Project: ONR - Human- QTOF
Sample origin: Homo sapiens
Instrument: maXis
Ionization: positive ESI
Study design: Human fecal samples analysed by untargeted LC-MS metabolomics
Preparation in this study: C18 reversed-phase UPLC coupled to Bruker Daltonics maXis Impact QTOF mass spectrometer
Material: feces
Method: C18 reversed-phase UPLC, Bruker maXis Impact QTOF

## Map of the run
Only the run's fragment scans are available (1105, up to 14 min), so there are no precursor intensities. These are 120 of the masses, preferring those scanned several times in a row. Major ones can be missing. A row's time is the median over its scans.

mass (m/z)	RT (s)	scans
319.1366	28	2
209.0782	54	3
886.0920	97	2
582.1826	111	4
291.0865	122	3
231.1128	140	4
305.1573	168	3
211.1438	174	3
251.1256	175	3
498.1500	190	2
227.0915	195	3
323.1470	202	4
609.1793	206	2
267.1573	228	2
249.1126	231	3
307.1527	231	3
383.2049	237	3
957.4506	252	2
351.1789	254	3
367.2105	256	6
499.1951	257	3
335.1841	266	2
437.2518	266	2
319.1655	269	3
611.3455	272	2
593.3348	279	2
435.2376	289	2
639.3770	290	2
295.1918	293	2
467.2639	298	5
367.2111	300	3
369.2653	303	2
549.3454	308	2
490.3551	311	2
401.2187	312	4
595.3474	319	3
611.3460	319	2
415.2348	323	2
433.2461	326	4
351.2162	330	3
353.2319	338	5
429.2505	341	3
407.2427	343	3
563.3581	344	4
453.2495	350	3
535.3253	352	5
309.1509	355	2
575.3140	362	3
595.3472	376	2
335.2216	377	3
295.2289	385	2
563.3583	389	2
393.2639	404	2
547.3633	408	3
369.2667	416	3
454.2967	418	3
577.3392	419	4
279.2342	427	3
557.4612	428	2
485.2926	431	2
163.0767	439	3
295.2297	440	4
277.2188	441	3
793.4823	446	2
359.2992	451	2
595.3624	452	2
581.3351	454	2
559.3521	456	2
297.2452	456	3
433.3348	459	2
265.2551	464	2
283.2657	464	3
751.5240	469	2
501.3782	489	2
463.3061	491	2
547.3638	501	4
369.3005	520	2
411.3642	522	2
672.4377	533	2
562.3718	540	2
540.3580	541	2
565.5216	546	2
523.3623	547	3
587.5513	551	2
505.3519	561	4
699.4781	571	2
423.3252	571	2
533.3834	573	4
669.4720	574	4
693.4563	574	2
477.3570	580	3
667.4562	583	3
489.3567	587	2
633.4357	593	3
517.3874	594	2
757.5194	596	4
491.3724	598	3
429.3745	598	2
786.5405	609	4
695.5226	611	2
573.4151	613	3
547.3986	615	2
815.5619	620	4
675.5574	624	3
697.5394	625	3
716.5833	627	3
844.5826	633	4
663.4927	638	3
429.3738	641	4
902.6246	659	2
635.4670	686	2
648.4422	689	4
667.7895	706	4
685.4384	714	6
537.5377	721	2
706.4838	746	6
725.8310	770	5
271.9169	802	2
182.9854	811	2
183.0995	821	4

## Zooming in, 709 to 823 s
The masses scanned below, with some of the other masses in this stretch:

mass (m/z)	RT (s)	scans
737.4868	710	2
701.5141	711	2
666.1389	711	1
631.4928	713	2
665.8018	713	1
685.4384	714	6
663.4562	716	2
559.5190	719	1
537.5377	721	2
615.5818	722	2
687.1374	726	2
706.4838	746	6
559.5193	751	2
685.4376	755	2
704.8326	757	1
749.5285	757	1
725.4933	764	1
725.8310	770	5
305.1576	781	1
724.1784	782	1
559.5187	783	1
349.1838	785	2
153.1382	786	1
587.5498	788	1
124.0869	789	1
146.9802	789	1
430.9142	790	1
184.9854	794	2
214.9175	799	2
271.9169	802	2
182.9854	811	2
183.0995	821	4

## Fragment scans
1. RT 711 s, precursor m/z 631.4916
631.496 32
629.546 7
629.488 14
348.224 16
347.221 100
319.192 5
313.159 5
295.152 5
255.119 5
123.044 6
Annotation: Ranked ion formulas (unconfirmed): C34H67N2O8+ 0.09.

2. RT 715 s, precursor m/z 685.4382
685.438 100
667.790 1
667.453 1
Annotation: Composition C42H63NaO4P+; not identified further. Another ion of the same compound would help confirm this.

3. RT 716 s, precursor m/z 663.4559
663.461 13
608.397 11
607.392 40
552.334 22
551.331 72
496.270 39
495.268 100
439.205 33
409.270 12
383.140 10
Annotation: Formula C42H63O4P, ion [M+H]+. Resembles Tris(2,4-di-tert-butylphenyl)phosphate (CC(C)(C)c1ccc(OP(=O)(Oc2ccc(C(C)(C)C)cc2C(C)(C)C)Oc2ccc(C(C)(C)C)cc2C(C)(C)C)c(C(C)(C)C)c1) but not peak for peak; possibly an isomer.
Peaks:
  383.140 C22H24O4P+
  439.205 C26H32O4P+
  495.268 C30H40O4P+
  551.331 C34H48O4P+
  607.392 C38H56O4P+ loss of C4H8
  663.461 C42H64O4P+ precursor

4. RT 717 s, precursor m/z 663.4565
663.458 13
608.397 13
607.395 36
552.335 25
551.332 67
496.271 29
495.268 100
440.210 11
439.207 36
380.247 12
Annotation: C42H63O4P, [M+H]+: Tris(2,4-di-tert-butylphenyl)phosphate or an isomer (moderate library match). c1cc(C(C)(C)C)cc(C(C)(C)C)c1OP(=O)(Oc1ccc(C(C)(C)C)cc1C(C)(C)C)Oc1ccc(C(C)(C)C)cc1C(C)(C)C.
Peaks:
  439.207 C26H32O4P+
  495.268 C30H40O4P+
  551.332 C34H48O4P+
  607.395 C38H56O4P+ loss of C4H8
  663.458 C42H64O4P+ precursor

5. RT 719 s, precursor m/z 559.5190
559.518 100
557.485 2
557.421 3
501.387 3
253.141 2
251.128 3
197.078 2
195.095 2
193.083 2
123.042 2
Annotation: Composition C34H68N2NaO2+; not identified further. Another ion of the same compound would help confirm this.

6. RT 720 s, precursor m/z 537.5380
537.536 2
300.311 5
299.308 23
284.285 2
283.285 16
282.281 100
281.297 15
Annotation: [M+H]+ of C34H68N2O2; a weak lead is N-[2-(hexadecanoylamino)ethyl]hexadecanamide, CCCCCCCCCCCCCCCC(=O)NCCNC(=O)CCCCCCCCCCCCCCC or something close to it.
Peaks:
  281.297 C18H37N2+
  282.281 C18H36NO+
  299.308 C18H39N2O+
  537.536 C34H69N2O2+ precursor

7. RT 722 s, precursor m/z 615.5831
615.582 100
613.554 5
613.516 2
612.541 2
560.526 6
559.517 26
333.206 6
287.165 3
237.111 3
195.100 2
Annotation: Reads as inorganic or metal-containing ion. This scan alone may not settle the call.

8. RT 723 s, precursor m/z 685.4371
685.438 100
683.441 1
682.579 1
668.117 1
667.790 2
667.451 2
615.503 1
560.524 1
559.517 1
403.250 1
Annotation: Appears at about the same time as scan 3, and the two masses fit one molecule, C42H63O4P, as [M+H]+ there and [M+Na]+ here. That would make the ion C42H63NaO4P+.

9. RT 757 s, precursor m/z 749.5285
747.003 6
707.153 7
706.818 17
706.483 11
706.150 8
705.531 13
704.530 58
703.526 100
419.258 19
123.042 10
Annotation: Losses from the precursor: CH2O2 to 703.526. Ranked ion formulas (unconfirmed): C42H73N2O9+ 0.09.

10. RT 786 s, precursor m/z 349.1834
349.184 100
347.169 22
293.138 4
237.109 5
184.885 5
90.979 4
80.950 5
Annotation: Ranked ion formulas (unconfirmed): C14H30NaO8+ 0.16.

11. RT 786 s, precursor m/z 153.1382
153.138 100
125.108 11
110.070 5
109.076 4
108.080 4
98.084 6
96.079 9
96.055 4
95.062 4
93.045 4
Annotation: Tentative composition C9H17N2+.
Peaks:
  95.062 C5H7N2+ loss of C4H10
  108.080 C7H10N+ loss of C2H7N
  109.076 C6H9N2+ loss of C3H8
  125.108 C7H13N2+ loss of C2H4
  153.138 C9H17N2+ precursor

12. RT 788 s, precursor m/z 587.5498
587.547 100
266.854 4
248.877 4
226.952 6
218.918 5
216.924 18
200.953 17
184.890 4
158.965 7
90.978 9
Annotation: Reads as inorganic or metal-containing ion.

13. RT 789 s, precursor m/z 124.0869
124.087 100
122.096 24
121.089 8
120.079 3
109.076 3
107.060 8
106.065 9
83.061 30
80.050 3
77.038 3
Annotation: Composition C6H10N3+; not identified further.

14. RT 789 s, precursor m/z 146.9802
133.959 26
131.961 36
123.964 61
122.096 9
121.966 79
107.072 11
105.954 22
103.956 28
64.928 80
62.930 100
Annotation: Reads as inorganic or metal-containing ion.

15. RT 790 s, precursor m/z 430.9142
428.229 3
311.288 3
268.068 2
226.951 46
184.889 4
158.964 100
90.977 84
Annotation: Reads as salt cluster ion.

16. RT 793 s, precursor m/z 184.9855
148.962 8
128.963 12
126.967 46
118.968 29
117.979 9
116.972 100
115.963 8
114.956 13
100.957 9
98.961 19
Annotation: Reads as inorganic or metal-containing ion.

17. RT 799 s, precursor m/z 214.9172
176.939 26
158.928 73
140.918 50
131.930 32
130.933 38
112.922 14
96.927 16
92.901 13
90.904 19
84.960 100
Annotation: Reads as inorganic or metal-containing ion.

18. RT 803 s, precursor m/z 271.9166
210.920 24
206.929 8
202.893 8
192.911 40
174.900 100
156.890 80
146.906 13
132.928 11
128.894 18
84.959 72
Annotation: Reads as inorganic or metal-containing ion.

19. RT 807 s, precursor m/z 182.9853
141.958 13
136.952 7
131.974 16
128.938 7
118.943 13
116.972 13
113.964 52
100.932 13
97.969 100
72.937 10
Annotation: Reads as inorganic or metal-containing ion.

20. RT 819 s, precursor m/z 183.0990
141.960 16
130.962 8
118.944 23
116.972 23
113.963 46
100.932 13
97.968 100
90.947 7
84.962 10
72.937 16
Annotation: Reads as inorganic or metal-containing ion.

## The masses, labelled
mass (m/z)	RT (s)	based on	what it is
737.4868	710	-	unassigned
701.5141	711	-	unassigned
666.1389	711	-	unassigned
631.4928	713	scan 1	unassigned
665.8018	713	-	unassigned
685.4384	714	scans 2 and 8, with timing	probably [M+Na]+ of the molecule that gives 663.4562 (tentatively Tris(2,4-di-tert-butylphenyl)phosphate or an isomer), usually a lab contaminant
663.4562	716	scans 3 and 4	tentatively Tris(2,4-di-tert-butylphenyl)phosphate or an isomer, C42H63O4P [M+H]+, usually a lab contaminant
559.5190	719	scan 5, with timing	probably [M+Na]+ of the molecule that gives 537.5377 (tentatively N-[2-(hexadecanoylamino)ethyl]hexadecanamide or an isomer), usually a lab contaminant
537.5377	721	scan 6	tentatively N-[2-(hexadecanoylamino)ethyl]hexadecanamide or an isomer, C34H68N2O2 [M+H]+, usually a lab contaminant
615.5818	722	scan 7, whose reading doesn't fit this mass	unassigned
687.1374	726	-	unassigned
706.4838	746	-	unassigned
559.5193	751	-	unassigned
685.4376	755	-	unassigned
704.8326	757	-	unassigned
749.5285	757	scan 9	unassigned
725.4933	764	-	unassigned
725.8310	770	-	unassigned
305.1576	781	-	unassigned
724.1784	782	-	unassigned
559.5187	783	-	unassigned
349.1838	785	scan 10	unassigned
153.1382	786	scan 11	tentatively C9H17N2+
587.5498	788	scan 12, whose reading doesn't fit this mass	unassigned
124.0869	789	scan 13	probably C6H10N3+
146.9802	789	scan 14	probably an inorganic or metal-containing ion
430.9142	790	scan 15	probably a salt cluster ion
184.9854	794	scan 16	probably an inorganic or metal-containing ion
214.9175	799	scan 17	probably an inorganic or metal-containing ion
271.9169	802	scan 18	probably an inorganic or metal-containing ion
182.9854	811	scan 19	probably an inorganic or metal-containing ion
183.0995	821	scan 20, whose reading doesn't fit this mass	unassigned

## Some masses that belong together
- At 716 s, 2 masses probably come from one molecule, tentatively Tris(2,4-di-tert-butylphenyl)phosphate or an isomer (C42H63O4P), usually a lab contaminant: 663.4562 [M+H]+ and 685.4384 [M+Na]+.
- At 721 s, 2 masses probably come from one molecule, tentatively N-[2-(hexadecanoylamino)ethyl]hexadecanamide or an isomer (C34H68N2O2), usually a lab contaminant: 537.5377 [M+H]+ and 559.5190 [M+Na]+.